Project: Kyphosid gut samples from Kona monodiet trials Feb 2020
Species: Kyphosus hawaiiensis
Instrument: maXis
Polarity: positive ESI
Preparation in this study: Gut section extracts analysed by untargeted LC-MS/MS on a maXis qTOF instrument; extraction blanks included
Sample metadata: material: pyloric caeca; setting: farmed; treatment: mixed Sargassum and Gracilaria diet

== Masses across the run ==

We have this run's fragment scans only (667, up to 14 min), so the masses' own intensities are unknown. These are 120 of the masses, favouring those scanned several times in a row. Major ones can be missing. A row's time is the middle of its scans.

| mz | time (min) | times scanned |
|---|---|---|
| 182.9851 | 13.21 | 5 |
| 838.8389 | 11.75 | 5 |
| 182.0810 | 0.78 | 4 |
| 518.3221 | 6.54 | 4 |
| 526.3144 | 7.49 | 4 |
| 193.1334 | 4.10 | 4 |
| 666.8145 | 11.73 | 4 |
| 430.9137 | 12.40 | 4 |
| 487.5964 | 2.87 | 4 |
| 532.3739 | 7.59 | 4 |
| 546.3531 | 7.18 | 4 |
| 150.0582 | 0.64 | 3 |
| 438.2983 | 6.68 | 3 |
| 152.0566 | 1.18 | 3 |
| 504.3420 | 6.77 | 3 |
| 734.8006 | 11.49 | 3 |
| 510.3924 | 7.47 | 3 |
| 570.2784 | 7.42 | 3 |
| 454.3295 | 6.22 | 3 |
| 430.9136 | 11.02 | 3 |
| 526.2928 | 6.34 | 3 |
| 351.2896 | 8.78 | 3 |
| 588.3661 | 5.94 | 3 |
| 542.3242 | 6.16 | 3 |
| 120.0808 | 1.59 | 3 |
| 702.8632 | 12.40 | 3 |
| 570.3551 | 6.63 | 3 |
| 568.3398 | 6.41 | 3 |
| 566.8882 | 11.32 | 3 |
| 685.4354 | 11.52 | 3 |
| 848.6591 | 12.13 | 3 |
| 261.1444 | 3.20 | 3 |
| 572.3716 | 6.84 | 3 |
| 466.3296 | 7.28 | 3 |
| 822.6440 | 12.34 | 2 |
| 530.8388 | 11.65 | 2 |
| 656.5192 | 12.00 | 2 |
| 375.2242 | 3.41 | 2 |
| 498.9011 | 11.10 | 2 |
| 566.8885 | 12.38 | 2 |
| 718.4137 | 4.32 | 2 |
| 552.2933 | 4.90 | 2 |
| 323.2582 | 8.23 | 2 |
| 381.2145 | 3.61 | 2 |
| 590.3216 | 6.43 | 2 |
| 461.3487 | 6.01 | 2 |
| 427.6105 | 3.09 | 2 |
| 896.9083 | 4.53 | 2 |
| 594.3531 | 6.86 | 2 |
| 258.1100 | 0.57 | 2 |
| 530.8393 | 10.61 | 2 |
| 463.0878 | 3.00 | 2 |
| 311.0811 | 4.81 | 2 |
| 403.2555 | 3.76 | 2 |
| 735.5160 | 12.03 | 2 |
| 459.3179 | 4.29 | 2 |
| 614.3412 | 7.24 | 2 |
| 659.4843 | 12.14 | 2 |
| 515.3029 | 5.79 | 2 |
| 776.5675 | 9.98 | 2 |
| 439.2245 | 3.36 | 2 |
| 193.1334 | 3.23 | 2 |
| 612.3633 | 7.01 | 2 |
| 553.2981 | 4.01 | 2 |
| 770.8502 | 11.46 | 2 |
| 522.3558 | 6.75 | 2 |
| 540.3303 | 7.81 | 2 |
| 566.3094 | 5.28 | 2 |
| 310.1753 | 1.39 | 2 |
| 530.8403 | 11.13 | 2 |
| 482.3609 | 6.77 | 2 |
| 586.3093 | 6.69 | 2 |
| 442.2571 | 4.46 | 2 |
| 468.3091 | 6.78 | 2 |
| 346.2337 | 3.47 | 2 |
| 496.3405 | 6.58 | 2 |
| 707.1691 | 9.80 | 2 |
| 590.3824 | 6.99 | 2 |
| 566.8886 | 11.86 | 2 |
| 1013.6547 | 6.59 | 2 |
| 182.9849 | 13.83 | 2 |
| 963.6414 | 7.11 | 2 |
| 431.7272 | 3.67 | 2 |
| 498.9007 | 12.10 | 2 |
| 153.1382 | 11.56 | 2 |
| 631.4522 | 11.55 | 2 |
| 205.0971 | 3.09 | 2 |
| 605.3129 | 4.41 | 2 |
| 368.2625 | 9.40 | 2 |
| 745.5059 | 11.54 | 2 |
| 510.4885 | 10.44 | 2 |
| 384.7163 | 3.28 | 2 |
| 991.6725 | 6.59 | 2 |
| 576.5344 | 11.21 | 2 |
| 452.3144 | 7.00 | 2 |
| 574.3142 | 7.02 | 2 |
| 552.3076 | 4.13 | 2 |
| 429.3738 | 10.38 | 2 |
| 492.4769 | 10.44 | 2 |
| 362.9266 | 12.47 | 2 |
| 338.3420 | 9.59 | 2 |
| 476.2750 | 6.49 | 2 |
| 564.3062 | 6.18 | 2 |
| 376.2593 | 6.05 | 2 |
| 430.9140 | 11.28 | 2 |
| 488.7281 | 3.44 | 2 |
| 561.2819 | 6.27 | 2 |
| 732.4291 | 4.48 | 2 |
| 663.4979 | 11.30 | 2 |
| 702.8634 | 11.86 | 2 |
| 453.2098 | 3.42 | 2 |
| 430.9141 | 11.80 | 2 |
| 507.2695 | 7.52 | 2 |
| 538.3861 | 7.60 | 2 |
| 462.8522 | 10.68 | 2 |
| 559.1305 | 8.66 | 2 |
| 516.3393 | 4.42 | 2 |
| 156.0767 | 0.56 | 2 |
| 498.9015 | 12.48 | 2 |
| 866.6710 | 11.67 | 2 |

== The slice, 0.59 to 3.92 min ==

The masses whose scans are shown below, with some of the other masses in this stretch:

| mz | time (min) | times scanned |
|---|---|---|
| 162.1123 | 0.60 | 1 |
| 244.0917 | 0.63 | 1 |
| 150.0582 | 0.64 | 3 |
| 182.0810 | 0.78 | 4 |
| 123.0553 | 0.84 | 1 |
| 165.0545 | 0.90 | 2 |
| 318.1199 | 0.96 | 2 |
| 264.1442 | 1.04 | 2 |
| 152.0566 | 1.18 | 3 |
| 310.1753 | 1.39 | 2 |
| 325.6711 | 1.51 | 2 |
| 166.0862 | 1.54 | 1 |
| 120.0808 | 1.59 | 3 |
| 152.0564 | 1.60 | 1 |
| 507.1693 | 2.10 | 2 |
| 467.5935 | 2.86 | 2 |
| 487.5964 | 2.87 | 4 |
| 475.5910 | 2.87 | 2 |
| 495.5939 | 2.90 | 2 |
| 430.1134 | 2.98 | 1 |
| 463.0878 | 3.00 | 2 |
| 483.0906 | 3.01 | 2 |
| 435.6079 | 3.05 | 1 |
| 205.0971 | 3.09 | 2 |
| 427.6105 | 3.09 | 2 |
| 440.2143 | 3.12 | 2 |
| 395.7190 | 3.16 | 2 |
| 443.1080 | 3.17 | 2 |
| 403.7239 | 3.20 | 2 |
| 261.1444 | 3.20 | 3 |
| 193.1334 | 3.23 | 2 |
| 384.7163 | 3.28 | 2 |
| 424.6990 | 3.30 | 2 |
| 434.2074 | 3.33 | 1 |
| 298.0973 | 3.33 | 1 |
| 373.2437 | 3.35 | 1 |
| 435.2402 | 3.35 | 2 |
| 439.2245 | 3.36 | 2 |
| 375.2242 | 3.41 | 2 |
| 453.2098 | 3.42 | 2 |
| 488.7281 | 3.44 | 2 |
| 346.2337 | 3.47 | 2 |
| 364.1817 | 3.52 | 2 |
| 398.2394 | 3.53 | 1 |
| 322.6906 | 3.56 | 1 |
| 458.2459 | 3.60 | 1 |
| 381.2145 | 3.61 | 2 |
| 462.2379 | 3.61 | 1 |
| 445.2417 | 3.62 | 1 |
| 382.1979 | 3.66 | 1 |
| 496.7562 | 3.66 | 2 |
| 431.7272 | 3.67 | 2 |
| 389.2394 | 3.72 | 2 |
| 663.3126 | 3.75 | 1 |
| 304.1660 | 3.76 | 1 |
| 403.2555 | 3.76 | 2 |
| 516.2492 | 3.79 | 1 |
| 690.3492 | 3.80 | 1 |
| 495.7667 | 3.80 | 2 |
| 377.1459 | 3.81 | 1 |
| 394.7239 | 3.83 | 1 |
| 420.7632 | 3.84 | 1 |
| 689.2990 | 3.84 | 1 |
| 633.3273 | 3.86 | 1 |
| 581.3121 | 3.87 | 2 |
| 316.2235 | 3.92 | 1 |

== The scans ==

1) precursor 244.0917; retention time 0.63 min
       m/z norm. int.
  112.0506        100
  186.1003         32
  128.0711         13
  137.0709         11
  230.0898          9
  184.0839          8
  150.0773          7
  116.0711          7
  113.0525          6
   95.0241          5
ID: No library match. Formula: undetermined. Precursor loses C5H8O4 to 112.0506. Low-mass fragments fit 150.0773 C6H8N5+, 137.0709 C7H9N2O+, 128.0711 C6H10NO2+, 116.0711 C5H10NO2+, 112.0506 C4H6N3O+.

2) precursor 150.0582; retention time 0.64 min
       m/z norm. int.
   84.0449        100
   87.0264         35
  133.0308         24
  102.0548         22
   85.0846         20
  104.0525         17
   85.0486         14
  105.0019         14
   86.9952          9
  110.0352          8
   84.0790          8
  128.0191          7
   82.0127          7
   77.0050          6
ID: Ion formula C5H12NO2S+; adduct and structure open. This scan alone may not settle the call.
Peaks: 104.0525: C4H10NS+ loss of CH2O2; 102.0548: C4H8NO2+ loss of CH4S; 87.0264: C4H7S+ loss of CH5NO2; 84.0449: C4H6NO+; 77.0050: C2H5OS+ loss of C3H7NO

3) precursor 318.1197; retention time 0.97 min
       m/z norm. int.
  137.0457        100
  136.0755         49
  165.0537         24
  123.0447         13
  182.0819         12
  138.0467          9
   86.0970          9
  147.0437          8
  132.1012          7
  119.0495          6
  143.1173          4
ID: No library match. Formula candidates: C14H16N5O4+, score 0.44. Low-mass fragments fit 137.0457 C5H5N4O+, 136.0755 C8H10NO+, 123.0447 C7H7O2+, 86.0970 C5H12N+.

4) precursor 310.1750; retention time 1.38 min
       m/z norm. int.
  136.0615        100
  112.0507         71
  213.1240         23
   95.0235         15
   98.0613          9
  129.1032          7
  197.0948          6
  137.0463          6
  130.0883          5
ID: Best ion formula, uncertain: C15H24N3O4+. This scan alone may not settle the call.
Peaks: 213.1240: C10H17N2O3+ loss of C5H7NO; 136.0615: C4H10NO4+; 129.1032: C6H13N2O+; 112.0507: C4H6N3O+; 95.0235: C4H3N2O+
Chance of each structure for C15H23N3O4 [M+H]+: Pro-Pro-Pro, O=C(O)C1CCCN1C(=O)C1CCCN1C(=O)C1CCCN1 (33%); not listed (67%)

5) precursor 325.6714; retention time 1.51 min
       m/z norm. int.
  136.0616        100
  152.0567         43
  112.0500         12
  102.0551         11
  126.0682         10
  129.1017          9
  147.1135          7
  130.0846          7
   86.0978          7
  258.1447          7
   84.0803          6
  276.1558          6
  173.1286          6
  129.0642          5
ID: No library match. Formula: undetermined. Low-mass fragments fit 112.0500 C4H6N3O+, 102.0551 C4H8NO2+, 84.0803 C5H10N+.

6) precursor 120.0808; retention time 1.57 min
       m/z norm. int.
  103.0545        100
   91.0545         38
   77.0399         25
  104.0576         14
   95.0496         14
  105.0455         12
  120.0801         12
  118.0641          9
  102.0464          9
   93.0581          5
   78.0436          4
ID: Ion formula C8H10N+; adduct and structure open. This scan alone may not settle the call.
Peaks: 120.0801: C8H10N+ (precursor); 103.0545: C8H7+ loss of NH3; 91.0545: C7H7+ loss of CH3N

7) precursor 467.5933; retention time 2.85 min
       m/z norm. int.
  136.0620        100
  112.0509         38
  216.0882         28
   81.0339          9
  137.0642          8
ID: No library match. Formula: undetermined. Low-mass fragments fit 136.0620 C5H6N5+, 112.0509 C4H6N3O+, 81.0339 C5H5O+.

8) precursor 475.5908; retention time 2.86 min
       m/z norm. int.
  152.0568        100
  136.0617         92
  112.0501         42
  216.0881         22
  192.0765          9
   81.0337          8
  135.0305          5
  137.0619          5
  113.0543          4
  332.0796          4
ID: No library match. Formula: undetermined. Low-mass fragments fit 136.0617 C5H6N5+, 135.0305 C5H3N4O+, 112.0501 C4H6N3O+, 81.0337 C5H5O+.

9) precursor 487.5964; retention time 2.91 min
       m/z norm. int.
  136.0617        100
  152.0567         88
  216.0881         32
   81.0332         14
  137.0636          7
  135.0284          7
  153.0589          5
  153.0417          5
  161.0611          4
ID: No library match. Formula: undetermined. Low-mass fragments fit 136.0617 C5H6N5+, 81.0332 C5H5O+.

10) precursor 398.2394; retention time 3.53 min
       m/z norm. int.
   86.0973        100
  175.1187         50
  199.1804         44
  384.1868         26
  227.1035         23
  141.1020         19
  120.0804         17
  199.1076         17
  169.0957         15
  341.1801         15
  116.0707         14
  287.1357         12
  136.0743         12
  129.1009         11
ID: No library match. Formula: undetermined. Low-mass fragments fit 141.1020 C7H13N2O+, 120.0804 C8H10N+, 116.0707 C5H10NO2+.

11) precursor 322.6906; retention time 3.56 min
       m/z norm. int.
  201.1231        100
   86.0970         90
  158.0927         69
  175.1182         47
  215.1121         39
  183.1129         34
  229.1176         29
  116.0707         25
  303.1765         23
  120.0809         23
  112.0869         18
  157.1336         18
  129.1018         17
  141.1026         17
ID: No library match. Formula: undetermined. Low-mass fragments fit 120.0809 C8H10N+, 116.0707 C5H10NO2+, 112.0869 C5H10N3+, 86.0970 C5H12N+.

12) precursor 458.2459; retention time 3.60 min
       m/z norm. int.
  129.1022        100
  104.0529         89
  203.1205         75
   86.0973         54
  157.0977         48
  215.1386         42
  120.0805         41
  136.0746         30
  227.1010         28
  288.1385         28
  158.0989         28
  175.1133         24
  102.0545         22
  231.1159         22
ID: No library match. Formula: undetermined. Low-mass fragments fit 157.0977 C7H13N2O2+, 129.1022 C6H13N2O+, 120.0805 C8H10N+, 102.0545 C4H8NO2+.

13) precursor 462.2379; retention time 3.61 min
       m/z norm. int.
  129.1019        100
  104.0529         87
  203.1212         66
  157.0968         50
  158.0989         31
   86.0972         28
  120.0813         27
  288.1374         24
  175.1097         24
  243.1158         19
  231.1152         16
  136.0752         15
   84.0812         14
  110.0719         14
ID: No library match. Formula: undetermined. Low-mass fragments fit 120.0813 C8H10N+, 84.0812 C5H10N+.

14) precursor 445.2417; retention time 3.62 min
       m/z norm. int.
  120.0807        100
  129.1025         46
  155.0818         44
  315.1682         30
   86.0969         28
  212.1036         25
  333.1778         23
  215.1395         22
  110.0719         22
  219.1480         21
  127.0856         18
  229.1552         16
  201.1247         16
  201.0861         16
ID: Best ion formula, uncertain: C21H34N4NaO5+. This ion alone may not settle the call.
Peaks: 333.1778: C16H26N2NaO4+; 315.1682: C16H24N2NaO3+; 229.1552: C11H21N2O3+; 215.1395: C10H19N2O3+; 212.1036: C9H14N3O3+; 201.1247: C12H18NaO+; 155.0818: C7H11N2O2+; 129.1025: C6H13N2O+; 120.0807: C8H10N+; 110.0719: C5H8N3+; 86.0969: C5H12N+

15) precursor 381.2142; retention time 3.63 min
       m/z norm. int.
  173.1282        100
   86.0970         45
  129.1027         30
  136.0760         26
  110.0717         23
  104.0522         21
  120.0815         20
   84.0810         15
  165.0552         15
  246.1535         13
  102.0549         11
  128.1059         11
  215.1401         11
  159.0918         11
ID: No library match. Formula: undetermined. Low-mass fragments fit 159.0918 C10H11N2+, 136.0760 C8H10NO+, 129.1027 C6H13N2O+, 120.0815 C8H10N+, 102.0549 C4H8NO2+, 86.0970 C5H12N+, 84.0810 C5H10N+.

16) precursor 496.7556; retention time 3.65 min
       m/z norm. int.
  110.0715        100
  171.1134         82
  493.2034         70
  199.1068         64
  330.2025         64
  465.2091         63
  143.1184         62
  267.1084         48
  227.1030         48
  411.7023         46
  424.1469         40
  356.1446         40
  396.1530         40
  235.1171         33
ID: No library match. Formula: undetermined. Low-mass fragments fit 171.1134 C8H15N2O2+, 143.1184 C7H15N2O+, 110.0715 C5H8N3+.

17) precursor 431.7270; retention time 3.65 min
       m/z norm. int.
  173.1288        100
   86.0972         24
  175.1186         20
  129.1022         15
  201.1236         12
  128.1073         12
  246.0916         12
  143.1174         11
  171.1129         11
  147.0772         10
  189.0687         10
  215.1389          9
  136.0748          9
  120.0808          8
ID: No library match. Formula: undetermined. Low-mass fragments fit 173.1288 C8H17N2O2+, 171.1129 C8H15N2O2+, 129.1022 C6H13N2O+, 128.1073 C7H14NO+, 120.0808 C8H10N+.

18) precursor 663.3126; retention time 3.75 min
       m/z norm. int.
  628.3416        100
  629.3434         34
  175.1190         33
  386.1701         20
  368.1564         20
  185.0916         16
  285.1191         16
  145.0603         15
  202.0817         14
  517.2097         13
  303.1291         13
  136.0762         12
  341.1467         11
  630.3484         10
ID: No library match. Formula: undetermined. Low-mass fragments fit 145.0603 C5H9N2O3+, 136.0762 C8H10NO+.

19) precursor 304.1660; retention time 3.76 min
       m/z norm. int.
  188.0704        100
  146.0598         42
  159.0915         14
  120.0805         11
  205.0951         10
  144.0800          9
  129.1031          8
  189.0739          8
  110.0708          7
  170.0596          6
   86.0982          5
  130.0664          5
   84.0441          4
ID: [M+H]+ of C16H21N3O3; a weak lead is Val-trp, CC(C)C(N)C(=O)NC(Cc1c[nH]c2ccccc12)C(=O)O or something close to it. Class: Carboxylic acids and derivatives.
Peaks: 188.0704: C11H10NO2+; 170.0596: C11H8NO+; 159.0915: C10H11N2+; 146.0598: C9H8NO+; 144.0800: C10H10N+; 129.1031: C6H13N2O+; 120.0805: C8H10N+; 110.0708: C5H8N3+; 84.0441: C4H6NO+

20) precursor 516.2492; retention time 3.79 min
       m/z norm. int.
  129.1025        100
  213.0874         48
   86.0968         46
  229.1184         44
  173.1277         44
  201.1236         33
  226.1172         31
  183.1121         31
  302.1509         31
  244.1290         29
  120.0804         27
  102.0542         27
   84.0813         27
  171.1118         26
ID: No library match. Formula: undetermined. Low-mass fragments fit 129.1025 C6H13N2O+, 120.0804 C8H10N+, 86.0968 C5H12N+, 84.0813 C5H10N+.

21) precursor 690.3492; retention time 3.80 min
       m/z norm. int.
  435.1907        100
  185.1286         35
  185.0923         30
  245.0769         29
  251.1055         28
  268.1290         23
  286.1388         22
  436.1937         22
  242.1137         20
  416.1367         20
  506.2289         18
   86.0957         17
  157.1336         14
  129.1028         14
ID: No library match. Formula: undetermined. Low-mass fragments fit 157.1336 C8H17N2O+, 129.1028 C6H13N2O+.

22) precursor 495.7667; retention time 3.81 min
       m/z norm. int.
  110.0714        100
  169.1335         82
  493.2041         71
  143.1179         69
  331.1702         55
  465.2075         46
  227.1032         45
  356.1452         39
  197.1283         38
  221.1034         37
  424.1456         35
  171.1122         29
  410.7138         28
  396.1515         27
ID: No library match. Formula: undetermined. Low-mass fragments fit 169.1335 C9H17N2O+, 143.1179 C7H15N2O+, 110.0714 C5H8N3+.

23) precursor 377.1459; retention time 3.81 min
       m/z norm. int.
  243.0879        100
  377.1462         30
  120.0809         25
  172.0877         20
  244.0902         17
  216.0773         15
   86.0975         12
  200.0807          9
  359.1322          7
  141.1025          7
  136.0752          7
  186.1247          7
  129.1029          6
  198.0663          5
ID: [M+H]+ of C17H20N4O6, probably Riboflavin, Cc1cc2nc3c(=O)[nH]c(=O)nc-3n(CC(O)C(O)C(O)CO)c2cc1C.
Peaks: 377.1462: C17H21N4O6+ (precursor); 243.0879: C12H11N4O2+ from *n1c2nc(=O)[nH]c(=O)c-2nc2cc(C)c(C)cc21; 216.0773: C11H10N3O2+; 198.0663: C11H8N3O+; 186.1247: C8H16N3O2+; 172.0877: C10H10N3+; 141.1025: C7H13N2O+; 136.0752: C8H10NO+; 129.1029: C6H13N2O+; 120.0809: C8H10N+; 86.0975: C5H12N+
Chance of each structure for C17H20N4O6 [M+H]+: Riboflavin, Cc1cc2nc3c(=O)[nH]c(=O)nc-3n(CC(O)C(O)C(O)CO)c2cc1C (89%); not listed (11%)

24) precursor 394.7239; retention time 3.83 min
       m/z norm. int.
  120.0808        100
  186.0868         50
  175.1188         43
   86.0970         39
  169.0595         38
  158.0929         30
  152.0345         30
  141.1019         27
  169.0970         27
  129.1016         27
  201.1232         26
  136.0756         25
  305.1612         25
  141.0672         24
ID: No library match. Formula: undetermined. Low-mass fragments fit 169.0970 C8H13N2O2+, 136.0756 C8H10NO+, 120.0808 C8H10N+, 86.0970 C5H12N+.

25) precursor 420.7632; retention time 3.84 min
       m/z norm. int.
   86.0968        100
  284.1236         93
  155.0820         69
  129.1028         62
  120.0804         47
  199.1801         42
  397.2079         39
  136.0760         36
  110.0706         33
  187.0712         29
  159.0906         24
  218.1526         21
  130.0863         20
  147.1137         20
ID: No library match. Formula: undetermined. Low-mass fragments fit 155.0820 C7H11N2O2+, 136.0760 C8H10NO+, 130.0863 C6H12NO2+, 129.1028 C6H13N2O+, 120.0804 C8H10N+, 86.0968 C5H12N+.

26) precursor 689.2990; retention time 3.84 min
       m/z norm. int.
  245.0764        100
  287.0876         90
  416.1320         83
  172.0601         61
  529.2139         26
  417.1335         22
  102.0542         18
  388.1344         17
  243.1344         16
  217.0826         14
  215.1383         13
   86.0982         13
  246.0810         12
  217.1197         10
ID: C28H45N6O14+; most likely C28H44N6O14 as [M+H]+. No structure assigned.
Peaks: 529.2139: C22H33N4O11+; 416.1320: C18H24O11+•; 388.1344: C15H22N3O9+; 287.0876: C11H15N2O7+; 245.0764: C9H13N2O6+; 217.1197: C10H13N6+; 215.1383: C10H19N2O3+; 172.0601: C7H10NO4+; 102.0542: C4H8NO2+

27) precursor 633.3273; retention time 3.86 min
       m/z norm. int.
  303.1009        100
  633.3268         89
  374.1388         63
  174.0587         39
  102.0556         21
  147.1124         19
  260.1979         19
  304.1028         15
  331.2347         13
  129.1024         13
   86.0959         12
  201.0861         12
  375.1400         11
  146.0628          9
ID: C27H49N6O9S+; most likely C27H48N6O9S as [M+H]+. No structure assigned.
Peaks: 633.3268: C27H49N6O9S+ (precursor); 374.1388: C15H24N3O6S+; 331.2347: C15H31N4O4+; 260.1979: C12H26N3O3+; 201.0861: C6H11N5O3+•; 174.0587: C7H12NO2S+; 147.1124: C6H15N2O2+; 146.0628: C6H12NOS+; 129.1024: C6H13N2O+; 102.0556: C4H8NO2+; 86.0959: C5H12N+

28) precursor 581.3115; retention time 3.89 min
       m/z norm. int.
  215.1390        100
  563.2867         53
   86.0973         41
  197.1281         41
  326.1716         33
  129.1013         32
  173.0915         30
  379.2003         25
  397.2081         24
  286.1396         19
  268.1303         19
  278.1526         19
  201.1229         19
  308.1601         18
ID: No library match. Formula: undetermined. Low-mass fragments fit 173.0915 C7H13N2O3+.

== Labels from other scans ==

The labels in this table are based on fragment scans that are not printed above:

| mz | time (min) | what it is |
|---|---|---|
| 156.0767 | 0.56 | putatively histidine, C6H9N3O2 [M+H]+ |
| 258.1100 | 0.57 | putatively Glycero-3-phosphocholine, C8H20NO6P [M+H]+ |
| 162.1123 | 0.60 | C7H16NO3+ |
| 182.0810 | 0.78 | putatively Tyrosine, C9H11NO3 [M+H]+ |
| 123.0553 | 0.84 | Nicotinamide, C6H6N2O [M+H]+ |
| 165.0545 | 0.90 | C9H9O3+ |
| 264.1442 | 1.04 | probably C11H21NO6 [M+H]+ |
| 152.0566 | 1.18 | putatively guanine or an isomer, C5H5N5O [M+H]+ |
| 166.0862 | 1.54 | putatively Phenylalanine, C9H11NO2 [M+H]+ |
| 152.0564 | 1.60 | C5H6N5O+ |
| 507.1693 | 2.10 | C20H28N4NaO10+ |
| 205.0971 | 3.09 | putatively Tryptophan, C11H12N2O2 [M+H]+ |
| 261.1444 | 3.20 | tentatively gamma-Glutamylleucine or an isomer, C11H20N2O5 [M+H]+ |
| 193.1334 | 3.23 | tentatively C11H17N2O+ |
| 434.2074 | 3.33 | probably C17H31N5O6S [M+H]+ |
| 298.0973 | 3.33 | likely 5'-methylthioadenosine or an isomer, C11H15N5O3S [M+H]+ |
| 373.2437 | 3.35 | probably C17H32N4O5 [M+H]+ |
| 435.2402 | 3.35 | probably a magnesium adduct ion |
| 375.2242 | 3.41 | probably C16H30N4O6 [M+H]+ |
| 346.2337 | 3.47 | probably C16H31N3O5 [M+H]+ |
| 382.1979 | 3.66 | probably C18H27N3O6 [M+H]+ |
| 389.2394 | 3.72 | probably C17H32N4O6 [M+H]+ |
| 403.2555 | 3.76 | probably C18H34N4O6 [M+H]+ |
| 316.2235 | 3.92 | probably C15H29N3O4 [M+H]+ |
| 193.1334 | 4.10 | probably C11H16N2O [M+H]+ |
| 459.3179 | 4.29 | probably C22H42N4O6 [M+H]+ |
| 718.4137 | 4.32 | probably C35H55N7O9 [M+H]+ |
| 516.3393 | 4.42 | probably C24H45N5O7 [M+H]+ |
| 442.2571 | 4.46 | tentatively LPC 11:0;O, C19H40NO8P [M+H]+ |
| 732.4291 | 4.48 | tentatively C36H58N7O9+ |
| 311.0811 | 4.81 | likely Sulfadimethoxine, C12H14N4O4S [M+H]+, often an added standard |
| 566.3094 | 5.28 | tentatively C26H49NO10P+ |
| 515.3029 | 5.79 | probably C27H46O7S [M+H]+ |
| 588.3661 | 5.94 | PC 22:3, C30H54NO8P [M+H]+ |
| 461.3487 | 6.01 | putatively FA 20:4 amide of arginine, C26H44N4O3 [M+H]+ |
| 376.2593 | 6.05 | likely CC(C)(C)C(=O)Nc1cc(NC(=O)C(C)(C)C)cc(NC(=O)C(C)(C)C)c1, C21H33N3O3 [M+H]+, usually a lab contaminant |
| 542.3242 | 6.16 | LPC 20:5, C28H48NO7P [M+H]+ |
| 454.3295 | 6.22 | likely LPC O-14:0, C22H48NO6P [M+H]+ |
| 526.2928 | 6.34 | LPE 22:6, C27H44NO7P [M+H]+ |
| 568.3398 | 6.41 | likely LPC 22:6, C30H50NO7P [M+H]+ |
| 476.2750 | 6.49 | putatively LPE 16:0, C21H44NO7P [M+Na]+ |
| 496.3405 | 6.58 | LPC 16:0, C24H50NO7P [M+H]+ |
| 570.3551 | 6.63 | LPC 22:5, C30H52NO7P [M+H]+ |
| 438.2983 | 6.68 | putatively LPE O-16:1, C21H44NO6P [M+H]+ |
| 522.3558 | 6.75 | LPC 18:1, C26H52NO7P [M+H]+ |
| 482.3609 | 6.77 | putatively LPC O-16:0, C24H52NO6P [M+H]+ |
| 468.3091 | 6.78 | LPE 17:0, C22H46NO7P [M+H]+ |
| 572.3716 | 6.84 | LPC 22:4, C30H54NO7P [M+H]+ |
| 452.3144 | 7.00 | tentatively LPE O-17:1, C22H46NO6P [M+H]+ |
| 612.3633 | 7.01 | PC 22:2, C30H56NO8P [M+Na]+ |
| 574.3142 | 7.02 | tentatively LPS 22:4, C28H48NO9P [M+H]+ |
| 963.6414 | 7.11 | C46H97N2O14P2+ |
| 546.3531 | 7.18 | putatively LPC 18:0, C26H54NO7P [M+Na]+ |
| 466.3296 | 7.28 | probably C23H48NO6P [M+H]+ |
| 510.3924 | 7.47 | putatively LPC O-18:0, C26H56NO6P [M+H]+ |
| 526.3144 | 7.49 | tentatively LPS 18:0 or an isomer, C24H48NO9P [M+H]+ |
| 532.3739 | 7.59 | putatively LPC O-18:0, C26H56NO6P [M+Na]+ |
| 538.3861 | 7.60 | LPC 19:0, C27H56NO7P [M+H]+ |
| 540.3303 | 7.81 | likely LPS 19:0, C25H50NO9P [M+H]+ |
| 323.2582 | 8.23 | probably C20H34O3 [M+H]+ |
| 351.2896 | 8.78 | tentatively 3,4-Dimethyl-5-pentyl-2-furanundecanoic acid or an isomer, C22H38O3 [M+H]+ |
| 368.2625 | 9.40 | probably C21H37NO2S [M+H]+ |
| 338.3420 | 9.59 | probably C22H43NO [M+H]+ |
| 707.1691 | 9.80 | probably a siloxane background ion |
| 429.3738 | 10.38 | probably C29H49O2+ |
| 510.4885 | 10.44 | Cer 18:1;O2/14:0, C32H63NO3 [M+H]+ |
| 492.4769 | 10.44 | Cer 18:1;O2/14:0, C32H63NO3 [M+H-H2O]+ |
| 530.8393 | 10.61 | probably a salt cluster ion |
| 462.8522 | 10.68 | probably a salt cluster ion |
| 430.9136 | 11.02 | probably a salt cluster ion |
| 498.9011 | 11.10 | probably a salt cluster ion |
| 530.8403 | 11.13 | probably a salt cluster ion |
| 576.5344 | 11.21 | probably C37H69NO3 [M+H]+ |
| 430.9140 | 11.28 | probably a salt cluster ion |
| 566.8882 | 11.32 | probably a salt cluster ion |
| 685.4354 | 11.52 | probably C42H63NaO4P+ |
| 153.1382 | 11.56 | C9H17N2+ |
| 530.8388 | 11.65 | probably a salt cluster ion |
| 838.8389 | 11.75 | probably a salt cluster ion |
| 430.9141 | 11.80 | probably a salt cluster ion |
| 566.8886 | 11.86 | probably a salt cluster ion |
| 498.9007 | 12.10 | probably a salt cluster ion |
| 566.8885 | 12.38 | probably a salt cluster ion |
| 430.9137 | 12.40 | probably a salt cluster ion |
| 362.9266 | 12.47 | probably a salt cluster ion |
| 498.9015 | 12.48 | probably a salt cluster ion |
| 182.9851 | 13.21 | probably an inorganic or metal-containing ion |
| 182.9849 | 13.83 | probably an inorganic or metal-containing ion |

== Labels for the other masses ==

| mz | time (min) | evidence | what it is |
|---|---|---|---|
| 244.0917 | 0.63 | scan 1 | no label |
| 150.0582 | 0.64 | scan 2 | probably C5H12NO2S+ |
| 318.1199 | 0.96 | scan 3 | no label |
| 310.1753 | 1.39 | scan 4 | tentatively C15H24N3O4+ |
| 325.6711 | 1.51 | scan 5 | no label |
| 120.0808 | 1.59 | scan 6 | probably C8H10N+ |
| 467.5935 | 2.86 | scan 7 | no label |
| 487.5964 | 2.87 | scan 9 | no label |
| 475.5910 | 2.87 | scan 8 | no label |
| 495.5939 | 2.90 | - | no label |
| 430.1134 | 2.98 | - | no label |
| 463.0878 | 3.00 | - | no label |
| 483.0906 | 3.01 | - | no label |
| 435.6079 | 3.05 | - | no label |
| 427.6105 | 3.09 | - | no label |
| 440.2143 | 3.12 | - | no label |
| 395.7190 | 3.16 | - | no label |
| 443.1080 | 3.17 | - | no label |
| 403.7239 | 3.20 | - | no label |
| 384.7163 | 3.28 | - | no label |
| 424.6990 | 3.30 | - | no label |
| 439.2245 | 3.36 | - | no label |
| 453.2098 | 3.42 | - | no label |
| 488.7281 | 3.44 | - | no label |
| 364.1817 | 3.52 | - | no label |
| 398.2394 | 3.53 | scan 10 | no label |
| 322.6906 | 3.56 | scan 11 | no label |
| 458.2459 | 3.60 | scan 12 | no label |
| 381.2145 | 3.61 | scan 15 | no label |
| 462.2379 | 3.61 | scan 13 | no label |
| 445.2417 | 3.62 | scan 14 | tentatively C21H34N4NaO5+ |
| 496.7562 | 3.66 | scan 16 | no label |
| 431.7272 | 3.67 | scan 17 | no label |
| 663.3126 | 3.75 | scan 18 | no label |
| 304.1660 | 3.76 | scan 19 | tentatively Val-trp or an isomer, C16H21N3O3 [M+H]+ |
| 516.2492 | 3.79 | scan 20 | no label |
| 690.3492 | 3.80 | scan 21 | no label |
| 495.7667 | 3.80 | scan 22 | no label |
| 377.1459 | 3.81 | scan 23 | likely Riboflavin, C17H20N4O6 [M+H]+ |
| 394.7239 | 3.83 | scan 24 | no label |
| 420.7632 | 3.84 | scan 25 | no label |
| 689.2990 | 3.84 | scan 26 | probably C28H44N6O14 [M+H]+ |
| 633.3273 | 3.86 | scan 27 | probably C27H48N6O9S [M+H]+ |
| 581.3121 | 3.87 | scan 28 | no label |
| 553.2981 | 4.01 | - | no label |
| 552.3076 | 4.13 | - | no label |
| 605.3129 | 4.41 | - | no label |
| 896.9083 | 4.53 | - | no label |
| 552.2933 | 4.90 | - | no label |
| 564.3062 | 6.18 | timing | probably [M+Na]+ of the molecule that gives 542.3242 (LPC 20:5) |
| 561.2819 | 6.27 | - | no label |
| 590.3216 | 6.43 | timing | probably [M+Na]+ of the molecule that gives 568.3398 (likely LPC 22:6) |
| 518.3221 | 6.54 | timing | probably [M+Na]+ of the molecule that gives 496.3405 (LPC 16:0) |
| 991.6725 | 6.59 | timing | probably [2M+H]+ of the molecule that gives 496.3405 (LPC 16:0) |
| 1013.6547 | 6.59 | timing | probably [2M+Na]+ of the molecule that gives 496.3405 (LPC 16:0) |
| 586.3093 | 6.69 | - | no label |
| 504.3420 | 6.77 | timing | probably [M+Na]+ of the molecule that gives 482.3609 (putatively LPC O-16:0) |
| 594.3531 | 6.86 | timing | probably [M+Na]+ of the molecule that gives 572.3716 (LPC 22:4) |
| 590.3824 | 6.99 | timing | probably [M+H]+ of the molecule that gives 612.3633 (PC 22:2) |
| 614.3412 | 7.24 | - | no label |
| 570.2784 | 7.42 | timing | probably [M+2Na-H]+ of the molecule that gives 526.3144 (tentatively LPS 18:0 or an isomer) |
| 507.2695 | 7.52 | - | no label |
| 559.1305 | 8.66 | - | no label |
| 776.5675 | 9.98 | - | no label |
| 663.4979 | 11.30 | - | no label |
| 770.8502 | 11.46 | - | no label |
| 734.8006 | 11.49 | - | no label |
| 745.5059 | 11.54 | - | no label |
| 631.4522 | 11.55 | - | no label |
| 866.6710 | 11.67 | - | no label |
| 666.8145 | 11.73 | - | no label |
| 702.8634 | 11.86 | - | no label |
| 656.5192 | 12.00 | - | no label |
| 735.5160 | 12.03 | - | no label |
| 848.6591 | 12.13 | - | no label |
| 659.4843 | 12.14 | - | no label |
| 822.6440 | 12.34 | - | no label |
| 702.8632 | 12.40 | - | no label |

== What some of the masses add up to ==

- At 6.16 min, 2 masses probably come from one molecule, LPC 20:5 (C28H48NO7P): 542.3242 [M+H]+ and 564.3062 [M+Na]+.
- At 6.41 min, 2 masses probably come from one molecule, likely LPC 22:6 (C30H50NO7P): 568.3398 [M+H]+ and 590.3216 [M+Na]+.
- At 6.58 min, 4 masses probably come from one molecule, LPC 16:0 (C24H50NO7P): 496.3405 [M+H]+, 518.3221 [M+Na]+, 991.6725 [2M+H]+ and 1013.6547 [2M+Na]+.
- At 6.77 min, 2 masses probably come from one molecule, putatively LPC O-16:0 (C24H52NO6P): 482.3609 [M+H]+ and 504.3420 [M+Na]+.
- At 6.84 min, 2 masses probably come from one molecule, LPC 22:4 (C30H54NO7P): 572.3716 [M+H]+ and 594.3531 [M+Na]+.
- At 7.01 min, 2 masses probably come from one molecule, PC 22:2 (C30H56NO8P): 612.3633 [M+Na]+ and 590.3824 [M+H]+.
- At 7.49 min, 2 masses probably come from one molecule, tentatively LPS 18:0 or an isomer (C24H48NO9P): 526.3144 [M+H]+ and 570.2784 [M+2Na-H]+.